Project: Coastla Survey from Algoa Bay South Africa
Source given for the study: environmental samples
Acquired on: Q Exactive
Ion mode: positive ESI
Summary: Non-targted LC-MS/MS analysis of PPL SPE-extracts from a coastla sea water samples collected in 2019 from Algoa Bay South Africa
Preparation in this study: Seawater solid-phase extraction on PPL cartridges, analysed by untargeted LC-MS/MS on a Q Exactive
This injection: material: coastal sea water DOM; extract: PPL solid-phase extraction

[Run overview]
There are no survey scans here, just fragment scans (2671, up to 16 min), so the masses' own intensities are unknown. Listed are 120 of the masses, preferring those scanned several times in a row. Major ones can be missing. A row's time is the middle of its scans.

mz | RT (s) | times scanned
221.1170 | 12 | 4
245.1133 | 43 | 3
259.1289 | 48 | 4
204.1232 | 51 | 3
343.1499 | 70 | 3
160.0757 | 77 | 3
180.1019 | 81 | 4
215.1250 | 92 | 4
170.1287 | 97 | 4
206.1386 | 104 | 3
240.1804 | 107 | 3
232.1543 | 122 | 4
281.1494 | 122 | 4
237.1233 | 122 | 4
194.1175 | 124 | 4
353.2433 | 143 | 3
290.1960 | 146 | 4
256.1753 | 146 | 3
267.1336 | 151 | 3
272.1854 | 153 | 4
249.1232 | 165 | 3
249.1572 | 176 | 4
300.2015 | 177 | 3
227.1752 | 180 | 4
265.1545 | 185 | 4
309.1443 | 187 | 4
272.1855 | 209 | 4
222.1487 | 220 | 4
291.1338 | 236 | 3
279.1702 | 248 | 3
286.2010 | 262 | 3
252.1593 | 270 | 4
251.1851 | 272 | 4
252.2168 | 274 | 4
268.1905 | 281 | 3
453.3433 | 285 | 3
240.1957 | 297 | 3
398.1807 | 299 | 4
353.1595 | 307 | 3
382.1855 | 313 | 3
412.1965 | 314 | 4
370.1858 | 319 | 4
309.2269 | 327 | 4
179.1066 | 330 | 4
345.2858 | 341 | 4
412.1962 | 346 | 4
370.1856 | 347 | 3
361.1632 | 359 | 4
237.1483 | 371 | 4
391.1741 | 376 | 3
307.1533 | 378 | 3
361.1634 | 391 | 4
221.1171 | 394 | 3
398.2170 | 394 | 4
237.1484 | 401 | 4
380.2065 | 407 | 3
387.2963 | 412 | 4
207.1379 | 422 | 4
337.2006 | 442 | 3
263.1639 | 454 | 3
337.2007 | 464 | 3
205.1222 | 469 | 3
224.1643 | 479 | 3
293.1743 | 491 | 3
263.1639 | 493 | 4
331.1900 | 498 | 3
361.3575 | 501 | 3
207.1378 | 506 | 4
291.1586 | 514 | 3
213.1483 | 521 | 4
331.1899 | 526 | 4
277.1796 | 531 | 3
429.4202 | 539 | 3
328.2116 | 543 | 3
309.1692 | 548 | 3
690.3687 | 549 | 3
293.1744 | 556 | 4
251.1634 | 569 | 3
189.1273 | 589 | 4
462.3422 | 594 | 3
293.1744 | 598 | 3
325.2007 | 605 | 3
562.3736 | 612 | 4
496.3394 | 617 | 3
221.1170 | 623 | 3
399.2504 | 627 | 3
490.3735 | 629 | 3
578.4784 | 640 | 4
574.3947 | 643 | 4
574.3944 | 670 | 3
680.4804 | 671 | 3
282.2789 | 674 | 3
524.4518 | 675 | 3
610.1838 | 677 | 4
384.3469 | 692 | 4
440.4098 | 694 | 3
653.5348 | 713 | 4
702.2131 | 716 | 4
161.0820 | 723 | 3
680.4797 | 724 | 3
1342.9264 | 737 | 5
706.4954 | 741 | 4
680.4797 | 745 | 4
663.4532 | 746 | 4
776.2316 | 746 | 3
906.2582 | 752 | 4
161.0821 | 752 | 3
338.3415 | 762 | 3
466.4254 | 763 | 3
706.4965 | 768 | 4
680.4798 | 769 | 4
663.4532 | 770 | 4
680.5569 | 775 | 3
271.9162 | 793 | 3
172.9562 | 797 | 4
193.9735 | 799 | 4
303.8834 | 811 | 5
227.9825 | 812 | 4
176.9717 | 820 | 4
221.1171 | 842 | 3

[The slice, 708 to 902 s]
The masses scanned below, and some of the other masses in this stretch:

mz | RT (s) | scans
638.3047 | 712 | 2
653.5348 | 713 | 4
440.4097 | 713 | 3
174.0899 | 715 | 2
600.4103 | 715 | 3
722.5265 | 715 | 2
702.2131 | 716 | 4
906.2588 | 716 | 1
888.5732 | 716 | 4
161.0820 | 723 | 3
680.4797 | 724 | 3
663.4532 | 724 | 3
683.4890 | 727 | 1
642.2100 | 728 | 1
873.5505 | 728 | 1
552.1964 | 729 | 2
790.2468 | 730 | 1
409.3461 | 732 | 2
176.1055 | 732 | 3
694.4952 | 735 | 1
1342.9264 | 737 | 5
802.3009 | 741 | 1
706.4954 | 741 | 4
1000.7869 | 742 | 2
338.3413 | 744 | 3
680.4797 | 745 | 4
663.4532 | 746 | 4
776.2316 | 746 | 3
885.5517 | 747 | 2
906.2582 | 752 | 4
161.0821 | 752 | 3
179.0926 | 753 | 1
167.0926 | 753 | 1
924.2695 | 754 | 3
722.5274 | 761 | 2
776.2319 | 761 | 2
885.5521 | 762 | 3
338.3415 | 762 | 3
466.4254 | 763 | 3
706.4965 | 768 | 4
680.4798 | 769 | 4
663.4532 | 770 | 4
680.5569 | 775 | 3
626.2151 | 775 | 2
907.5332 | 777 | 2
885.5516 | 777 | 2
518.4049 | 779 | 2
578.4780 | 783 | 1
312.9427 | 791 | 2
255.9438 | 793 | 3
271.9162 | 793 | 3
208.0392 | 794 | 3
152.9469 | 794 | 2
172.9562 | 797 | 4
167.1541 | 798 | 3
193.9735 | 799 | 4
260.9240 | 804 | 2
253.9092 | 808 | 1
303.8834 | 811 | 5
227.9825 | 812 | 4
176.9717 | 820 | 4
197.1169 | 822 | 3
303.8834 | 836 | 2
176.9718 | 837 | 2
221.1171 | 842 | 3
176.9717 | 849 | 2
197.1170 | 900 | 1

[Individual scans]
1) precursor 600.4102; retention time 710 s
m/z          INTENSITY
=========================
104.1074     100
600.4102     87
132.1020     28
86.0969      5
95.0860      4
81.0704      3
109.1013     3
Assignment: Low-mass fragments fit 132.1020 C6H14NO2+, 104.1074 C5H14NO+. Tentative formulas, best first: C32H58NO9+ 0.78.

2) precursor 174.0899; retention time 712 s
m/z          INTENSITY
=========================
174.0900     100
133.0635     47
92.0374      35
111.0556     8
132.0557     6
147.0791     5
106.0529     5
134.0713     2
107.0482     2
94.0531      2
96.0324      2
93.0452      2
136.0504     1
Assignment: Neutral losses: HCN to 147.0791. Low-mass fragments fit 132.0557 C7H6N3+.

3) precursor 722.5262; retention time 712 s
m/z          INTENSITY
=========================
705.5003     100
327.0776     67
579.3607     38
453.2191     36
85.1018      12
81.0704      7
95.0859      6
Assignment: Tentative composition C45H73NO4P+.
Peak assignments: 81.0704 C6H9+ | 85.1018 C6H13+ | 95.0859 C7H11+ | 453.2191 C27H34O4P+ | 579.3607 C36H52O4P+ | 705.5003 C45H70O4P+
Chance of each structure for C45H69O4P [M+NH4]+: 0.20 tris(4-nonylphenyl) phosphate, CCCCCCCCCc1ccc(OP(=O)(Oc2ccc(CCCCCCCCC)cc2)Oc2ccc(CCCCCCCCC)cc2)cc1 | 0.05 tris(2-nonylphenyl) phosphate, CCCCCCCCCc1ccccc1OP(=O)(Oc1ccccc1CCCCCCCCC)Oc1ccccc1CCCCCCCCC | 0.03 (3-nonylphenyl) bis(4-nonylphenyl) phosphate, CCCCCCCCCc1ccc(OP(=O)(Oc2ccc(CCCCCCCCC)cc2)Oc2cccc(CCCCCCCCC)c2)cc1 | 0.03 CC(C)CCCCCCc1ccc(OP(=O)(Oc2ccc(CCCCCCC(C)C)cc2)Oc2ccc(CCCCCCC(C)C)cc2)cc1 (in silico) | 0.69 not listed

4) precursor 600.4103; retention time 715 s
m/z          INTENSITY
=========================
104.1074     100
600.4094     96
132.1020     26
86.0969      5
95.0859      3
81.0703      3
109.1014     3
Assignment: Low-mass fragments fit 132.1020 C6H14NO2+, 104.1074 C5H14NO+, 86.0969 C5H12N+. Tentative formulas, best first: C32H58NO9+ 0.77.

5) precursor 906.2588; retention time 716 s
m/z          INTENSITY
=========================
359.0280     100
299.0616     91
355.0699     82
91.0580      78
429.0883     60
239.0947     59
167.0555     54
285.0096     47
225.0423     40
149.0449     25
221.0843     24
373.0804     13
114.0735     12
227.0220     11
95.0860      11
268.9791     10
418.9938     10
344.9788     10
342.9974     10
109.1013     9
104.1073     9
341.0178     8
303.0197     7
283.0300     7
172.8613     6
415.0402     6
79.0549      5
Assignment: Likely siloxane background ion.

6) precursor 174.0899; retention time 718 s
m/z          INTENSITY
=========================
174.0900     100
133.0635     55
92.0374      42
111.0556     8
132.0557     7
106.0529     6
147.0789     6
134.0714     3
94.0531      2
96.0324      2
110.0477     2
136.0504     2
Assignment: Neutral losses: HCN to 147.0789. Low-mass fragments fit 134.0714 C7H8N3+, 132.0557 C7H6N3+.

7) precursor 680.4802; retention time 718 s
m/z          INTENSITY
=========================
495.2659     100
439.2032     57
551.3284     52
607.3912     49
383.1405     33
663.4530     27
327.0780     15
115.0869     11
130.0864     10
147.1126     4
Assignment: Likely Tris(2,4-di-tert-butylphenyl)phosphate, CC(C)(C)c1ccc(OP(=O)(Oc2ccc(C(C)(C)C)cc2C(C)(C)C)Oc2ccc(C(C)(C)C)cc2C(C)(C)C)c(C(C)(C)C)c1 (C42H63O4P, [M+NH4]+). Likely class: Organic phosphoric acids and derivatives.
Peak assignments: 327.0780 C18H16O4P+ | 383.1405 C22H24O4P+ | 439.2032 C26H32O4P+ | 495.2659 C30H40O4P+ | 551.3284 C34H48O4P+ | 607.3912 C38H56O4P+ | 663.4530 C42H64O4P+
Chance of each structure for C42H63O4P [M+NH4]+: 0.83 Tris(2,4-di-tert-butylphenyl)phosphate, CC(C)(C)c1ccc(OP(=O)(Oc2ccc(C(C)(C)C)cc2C(C)(C)C)Oc2ccc(C(C)(C)C)cc2C(C)(C)C)c(C(C)(C)C)c1 | 0.17 not listed

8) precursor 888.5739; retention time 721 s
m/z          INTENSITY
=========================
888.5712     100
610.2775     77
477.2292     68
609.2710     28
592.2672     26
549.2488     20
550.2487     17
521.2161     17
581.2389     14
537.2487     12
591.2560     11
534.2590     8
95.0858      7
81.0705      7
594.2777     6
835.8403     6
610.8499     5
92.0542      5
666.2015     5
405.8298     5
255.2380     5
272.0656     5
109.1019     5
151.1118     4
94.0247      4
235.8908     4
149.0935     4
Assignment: Low-mass fragments fit 151.1118 C10H15O+, 109.1019 C8H13+, 95.0858 C7H11+, 81.0705 C6H9+.

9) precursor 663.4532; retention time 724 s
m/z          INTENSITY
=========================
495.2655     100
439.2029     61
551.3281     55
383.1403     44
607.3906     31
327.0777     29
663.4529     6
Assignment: Comes out with scan 7, and together they fit one molecule, C42H63O4P, as [M+NH4]+ there and [M+H]+ here. Level 2: Tris(2,4-di-tert-butylphenyl)phosphate | C42H63O4P | [M+H]+ | CC(C)(C)c1ccc(OP(=O)(Oc2ccc(C(C)(C)C)cc2C(C)(C)C)Oc2ccc(C(C)(C)C)cc2C(C)(C)C)c(C(C)(C)C)c1.
Peak assignments: 383.1403 C22H24O4P+ | 439.2029 C26H32O4P+ | 495.2655 C30H40O4P+ | 551.3281 C34H48O4P+ | 607.3906 C38H56O4P+ | 663.4529 C42H64O4P+ (precursor)

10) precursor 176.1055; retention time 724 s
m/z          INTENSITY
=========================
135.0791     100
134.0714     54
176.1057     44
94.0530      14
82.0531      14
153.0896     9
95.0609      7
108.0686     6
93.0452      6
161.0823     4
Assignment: Low-mass fragments fit 134.0714 C7H8N3+.

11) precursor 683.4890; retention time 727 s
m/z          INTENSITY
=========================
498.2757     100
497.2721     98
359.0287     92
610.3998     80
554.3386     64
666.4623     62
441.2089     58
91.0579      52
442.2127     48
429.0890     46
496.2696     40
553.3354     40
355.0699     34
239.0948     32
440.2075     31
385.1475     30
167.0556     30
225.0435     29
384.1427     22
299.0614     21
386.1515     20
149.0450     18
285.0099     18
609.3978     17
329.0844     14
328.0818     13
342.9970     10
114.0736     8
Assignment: Likely siloxane background ion. A better scan would help confirm this.

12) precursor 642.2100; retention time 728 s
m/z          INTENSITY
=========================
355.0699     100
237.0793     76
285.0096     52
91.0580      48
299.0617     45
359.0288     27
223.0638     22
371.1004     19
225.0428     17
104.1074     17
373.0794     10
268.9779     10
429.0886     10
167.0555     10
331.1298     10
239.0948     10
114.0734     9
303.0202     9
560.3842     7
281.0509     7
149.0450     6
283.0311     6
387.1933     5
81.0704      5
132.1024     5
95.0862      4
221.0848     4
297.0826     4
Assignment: Likely siloxane background ion.

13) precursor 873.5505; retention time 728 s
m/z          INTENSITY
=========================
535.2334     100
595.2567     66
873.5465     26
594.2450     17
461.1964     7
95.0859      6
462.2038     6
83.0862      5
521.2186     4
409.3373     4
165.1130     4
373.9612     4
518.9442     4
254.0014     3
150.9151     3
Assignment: Likely formula C54H72N4O6 ([M+H]+, ion C54H73N4O6+).

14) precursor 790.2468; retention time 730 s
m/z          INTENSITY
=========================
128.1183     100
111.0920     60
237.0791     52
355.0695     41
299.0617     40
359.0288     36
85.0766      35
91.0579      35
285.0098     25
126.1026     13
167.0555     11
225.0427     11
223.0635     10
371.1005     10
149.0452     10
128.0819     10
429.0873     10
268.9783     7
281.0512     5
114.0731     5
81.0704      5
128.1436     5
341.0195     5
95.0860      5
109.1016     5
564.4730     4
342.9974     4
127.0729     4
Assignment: Likely siloxane background ion.

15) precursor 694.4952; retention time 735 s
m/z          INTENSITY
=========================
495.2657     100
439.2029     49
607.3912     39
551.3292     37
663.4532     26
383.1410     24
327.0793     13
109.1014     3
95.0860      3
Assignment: Tentative formulas, best first: C43H69NO4P+ 0.11.

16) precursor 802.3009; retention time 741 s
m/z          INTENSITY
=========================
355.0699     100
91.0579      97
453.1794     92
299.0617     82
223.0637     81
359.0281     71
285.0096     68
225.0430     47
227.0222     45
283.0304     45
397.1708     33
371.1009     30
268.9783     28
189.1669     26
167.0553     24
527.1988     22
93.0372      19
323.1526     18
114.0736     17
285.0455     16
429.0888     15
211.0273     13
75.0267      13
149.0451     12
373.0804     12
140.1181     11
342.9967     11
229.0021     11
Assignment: Low-mass fragments fit 149.0451 C5H9O5+, 140.1181 C7H14N3+.

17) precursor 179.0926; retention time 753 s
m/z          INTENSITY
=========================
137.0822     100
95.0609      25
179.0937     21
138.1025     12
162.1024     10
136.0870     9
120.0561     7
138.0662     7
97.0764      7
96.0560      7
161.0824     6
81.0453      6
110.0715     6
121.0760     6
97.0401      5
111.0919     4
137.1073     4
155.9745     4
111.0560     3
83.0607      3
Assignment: The ion is C8H11N4O+.
Peak assignments: 81.0453 C4H5N2+ | 95.0609 C5H7N2+ | 96.0560 C4H6N3+ | 97.0401 C4H5N2O+ | 97.0764 C5H9N2+ | 110.0715 C5H8N3+ | 111.0919 C6H11N2+ | 120.0561 C6H6N3+ | 121.0760 C7H9N2+ | 136.0870 C7H10N3+ | 137.0822 C6H9N4+ | 138.0662 C6H8N3O+ | 161.0824 C8H9N4+ | 179.0937 C8H11N4O+ (precursor)

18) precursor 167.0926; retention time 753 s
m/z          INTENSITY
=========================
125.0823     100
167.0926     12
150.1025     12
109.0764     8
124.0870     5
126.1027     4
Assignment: The ion is C7H11N4O+. Likely class: Organonitrogen compounds.
Peak assignments: 109.0764 C6H9N2+ | 124.0870 C6H10N3+ | 125.0823 C5H9N4+ | 167.0926 C7H11N4O+ (precursor)

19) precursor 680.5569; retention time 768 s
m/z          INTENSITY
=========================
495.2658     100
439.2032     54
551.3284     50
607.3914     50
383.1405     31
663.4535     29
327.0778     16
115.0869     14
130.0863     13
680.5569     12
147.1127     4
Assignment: Low-mass fragments fit 130.0863 C6H12NO2+, 115.0869 C5H11N2O+.

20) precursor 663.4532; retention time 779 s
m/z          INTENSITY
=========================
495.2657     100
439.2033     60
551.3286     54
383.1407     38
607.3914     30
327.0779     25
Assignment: Level 2: Tris(2,4-di-tert-butylphenyl)phosphate | C42H63O4P | [M+H]+ | CC(C)(C)c1ccc(OP(=O)(Oc2ccc(C(C)(C)C)cc2C(C)(C)C)Oc2ccc(C(C)(C)C)cc2C(C)(C)C)c(C(C)(C)C)c1. Belongs to Organic acids and derivatives / Organic phosphoric acids and derivatives.
Peak assignments: 383.1407 C22H24O4P+ | 439.2033 C26H32O4P+ | 495.2657 C30H40O4P+ | 551.3286 C34H48O4P+ | 607.3914 C38H56O4P+

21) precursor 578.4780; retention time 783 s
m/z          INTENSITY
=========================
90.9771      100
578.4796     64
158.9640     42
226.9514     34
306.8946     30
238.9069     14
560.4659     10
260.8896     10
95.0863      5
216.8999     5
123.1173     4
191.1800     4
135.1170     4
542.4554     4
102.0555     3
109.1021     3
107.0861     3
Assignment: Tentative composition C35H64NO5+. Much of the strong signal is not assigned to this ion.

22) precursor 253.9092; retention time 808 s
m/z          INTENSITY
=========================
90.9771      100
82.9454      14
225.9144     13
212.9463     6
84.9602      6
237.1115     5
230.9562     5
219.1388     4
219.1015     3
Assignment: Likely inorganic or metal-containing ion.

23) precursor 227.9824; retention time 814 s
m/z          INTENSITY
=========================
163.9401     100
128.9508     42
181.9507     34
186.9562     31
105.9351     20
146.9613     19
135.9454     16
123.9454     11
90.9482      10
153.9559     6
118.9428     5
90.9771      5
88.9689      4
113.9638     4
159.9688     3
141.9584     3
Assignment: Likely inorganic or metal-containing ion.

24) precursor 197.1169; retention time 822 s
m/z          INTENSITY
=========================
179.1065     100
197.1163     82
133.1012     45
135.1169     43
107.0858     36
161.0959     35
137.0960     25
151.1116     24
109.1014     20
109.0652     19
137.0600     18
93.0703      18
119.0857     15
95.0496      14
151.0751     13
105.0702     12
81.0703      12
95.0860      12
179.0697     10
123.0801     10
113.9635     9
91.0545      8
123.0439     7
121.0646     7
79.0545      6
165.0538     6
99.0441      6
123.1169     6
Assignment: Formula C11H16O3, ion [M+H]+. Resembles Loliolide (CC1(C)CC(O)CC2(C)OC(=O)C=C12) but not peak for peak; possibly an isomer.
Peak assignments: 79.0545 C6H7+ | 81.0703 C6H9+ | 91.0545 C7H7+ | 93.0703 C7H9+ | 95.0496 C6H7O+ | 95.0860 C7H11+ | 99.0441 C5H7O2+ | 105.0702 C8H9+ | 107.0858 C8H11+ | 109.0652 C7H9O+ | 109.1014 C8H13+ | 119.0857 C9H11+ | 121.0646 C8H9O+ | 123.0439 C7H7O2+ | 123.0801 C8H11O+ | 123.1169 C9H15+ | 135.1169 C10H15+ | 137.0600 C8H9O2+ | 137.0960 C9H13O+ | 151.0751 C9H11O2+ | 151.1116 C10H15O+ | 161.0959 C11H13O+ | 179.1065 C11H15O2+ | 197.1163 C11H17O3+ (precursor)

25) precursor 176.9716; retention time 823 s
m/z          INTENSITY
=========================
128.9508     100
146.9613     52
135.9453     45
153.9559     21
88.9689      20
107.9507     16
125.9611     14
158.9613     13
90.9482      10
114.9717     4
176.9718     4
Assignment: Likely inorganic or metal-containing ion.

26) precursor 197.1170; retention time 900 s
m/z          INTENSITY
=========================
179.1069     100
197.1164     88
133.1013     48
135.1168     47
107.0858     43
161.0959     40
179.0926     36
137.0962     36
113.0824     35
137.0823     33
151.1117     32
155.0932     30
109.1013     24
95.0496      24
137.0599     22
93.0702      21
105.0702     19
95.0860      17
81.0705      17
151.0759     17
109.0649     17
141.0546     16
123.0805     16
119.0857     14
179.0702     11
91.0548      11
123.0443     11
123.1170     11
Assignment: Likely Loliolide, CC1(C)CC(O)CC2(C)OC(=O)C=C12 or a close isomer (C11H16O3, [M+H]+). Likely class: Benzofurans.
Peak assignments: 81.0705 C6H9+ | 91.0548 C7H7+ | 93.0702 C7H9+ | 95.0496 C6H7O+ | 95.0860 C7H11+ | 105.0702 C8H9+ | 107.0858 C8H11+ | 109.0649 C7H9O+ | 109.1013 C8H13+ | 119.0857 C9H11+ | 123.0443 C7H7O2+ | 123.0805 C8H11O+ | 123.1170 C9H15+ | 135.1168 C10H15+ | 137.0599 C8H9O2+ | 137.0962 C9H13O+ | 141.0546 C7H9O3+ | 151.0759 C9H11O2+ | 151.1117 C10H15O+ | 161.0959 C11H13O+ | 179.1069 C11H15O2+ | 197.1164 C11H17O3+ (precursor)
Chance of each structure for C11H16O3 [M+H]+: 0.40 Loliolide, CC1(C)CC(O)CC2(C)OC(=O)C=C12 | 0.60 not listed

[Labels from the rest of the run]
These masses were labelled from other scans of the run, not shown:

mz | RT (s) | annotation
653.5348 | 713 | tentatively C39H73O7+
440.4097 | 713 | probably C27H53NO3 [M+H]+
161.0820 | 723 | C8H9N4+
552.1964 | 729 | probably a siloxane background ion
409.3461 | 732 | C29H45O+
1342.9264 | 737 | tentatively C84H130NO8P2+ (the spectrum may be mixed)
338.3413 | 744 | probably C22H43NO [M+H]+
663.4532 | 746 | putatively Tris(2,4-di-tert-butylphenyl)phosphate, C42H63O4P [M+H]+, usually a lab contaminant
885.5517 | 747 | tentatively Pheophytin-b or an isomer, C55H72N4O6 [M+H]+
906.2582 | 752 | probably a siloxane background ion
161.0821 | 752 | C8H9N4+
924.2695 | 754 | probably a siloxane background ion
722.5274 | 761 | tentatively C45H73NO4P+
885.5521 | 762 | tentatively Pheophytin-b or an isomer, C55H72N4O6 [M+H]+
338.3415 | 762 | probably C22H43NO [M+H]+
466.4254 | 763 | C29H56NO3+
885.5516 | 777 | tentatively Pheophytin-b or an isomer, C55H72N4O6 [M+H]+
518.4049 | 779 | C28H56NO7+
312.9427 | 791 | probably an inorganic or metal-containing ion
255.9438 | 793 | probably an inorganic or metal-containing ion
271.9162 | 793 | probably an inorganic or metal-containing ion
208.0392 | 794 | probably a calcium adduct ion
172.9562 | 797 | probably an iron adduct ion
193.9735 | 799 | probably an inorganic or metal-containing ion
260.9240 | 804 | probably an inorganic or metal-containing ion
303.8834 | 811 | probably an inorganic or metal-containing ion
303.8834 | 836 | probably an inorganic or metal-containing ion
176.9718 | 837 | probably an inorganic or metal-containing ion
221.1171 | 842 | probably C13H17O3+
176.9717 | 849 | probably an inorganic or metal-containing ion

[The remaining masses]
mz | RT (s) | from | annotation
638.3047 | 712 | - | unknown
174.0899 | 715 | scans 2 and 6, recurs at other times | unknown (perhaps background, or a peak's tail)
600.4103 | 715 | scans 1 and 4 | unknown
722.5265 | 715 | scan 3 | tentatively C45H73NO4P+
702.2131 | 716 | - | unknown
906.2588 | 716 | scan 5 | probably a siloxane background ion
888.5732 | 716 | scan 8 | unknown
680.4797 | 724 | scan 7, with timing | probably [M+NH4]+ of the molecule that gives 663.4532 (putatively Tris(2,4-di-tert-butylphenyl)phosphate), usually a lab contaminant
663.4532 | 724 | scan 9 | putatively Tris(2,4-di-tert-butylphenyl)phosphate, C42H63O4P [M+H]+, usually a lab contaminant
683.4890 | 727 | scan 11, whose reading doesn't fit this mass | unknown
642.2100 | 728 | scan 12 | probably a siloxane background ion
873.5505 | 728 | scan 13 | probably C54H72N4O6 [M+H]+
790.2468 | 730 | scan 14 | probably a siloxane background ion
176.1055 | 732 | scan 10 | unknown
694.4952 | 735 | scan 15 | unknown
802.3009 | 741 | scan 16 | unknown
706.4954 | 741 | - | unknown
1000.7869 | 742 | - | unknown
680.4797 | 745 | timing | probably [M+NH4]+ of the molecule that gives 663.4532 (putatively Tris(2,4-di-tert-butylphenyl)phosphate), usually a lab contaminant
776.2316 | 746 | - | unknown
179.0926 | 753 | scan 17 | C8H11N4O+
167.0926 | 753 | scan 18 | C7H11N4O+
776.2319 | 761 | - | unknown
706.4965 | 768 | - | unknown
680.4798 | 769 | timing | probably [M+NH4]+ of the molecule that gives 663.4532 (putatively Tris(2,4-di-tert-butylphenyl)phosphate), usually a lab contaminant
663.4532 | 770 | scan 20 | putatively Tris(2,4-di-tert-butylphenyl)phosphate, C42H63O4P [M+H]+, usually a lab contaminant
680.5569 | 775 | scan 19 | unknown
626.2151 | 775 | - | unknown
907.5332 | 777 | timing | probably [M+Na]+ of the molecule that gives 885.5516 (tentatively Pheophytin-b or an isomer)
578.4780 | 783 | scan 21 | tentatively C35H64NO5+ (the spectrum may be mixed)
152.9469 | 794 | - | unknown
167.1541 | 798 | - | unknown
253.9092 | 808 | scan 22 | probably an inorganic or metal-containing ion
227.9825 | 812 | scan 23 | probably an inorganic or metal-containing ion
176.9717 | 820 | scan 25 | probably an inorganic or metal-containing ion
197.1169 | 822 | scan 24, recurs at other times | tentatively Loliolide or an isomer, C11H16O3 [M+H]+ (perhaps background, or a peak's tail)
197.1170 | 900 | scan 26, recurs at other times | likely Loliolide or an isomer, C11H16O3 [M+H]+ (perhaps background, or a peak's tail)

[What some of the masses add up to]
- At 724 s, 2 masses probably come from one molecule, putatively Tris(2,4-di-tert-butylphenyl)phosphate (C42H63O4P), usually a lab contaminant: 663.4532 [M+H]+ and 680.4797 [M+NH4]+.
- At 746 s, 2 masses probably come from one molecule, putatively Tris(2,4-di-tert-butylphenyl)phosphate (C42H63O4P), usually a lab contaminant: 663.4532 [M+H]+ and 680.4797 [M+NH4]+.
- At 770 s, 2 masses probably come from one molecule, putatively Tris(2,4-di-tert-butylphenyl)phosphate (C42H63O4P), usually a lab contaminant: 663.4532 [M+H]+ and 680.4798 [M+NH4]+.
- At 777 s, 2 masses probably come from one molecule, tentatively Pheophytin-b or an isomer (C55H72N4O6): 885.5516 [M+H]+ and 907.5332 [M+Na]+.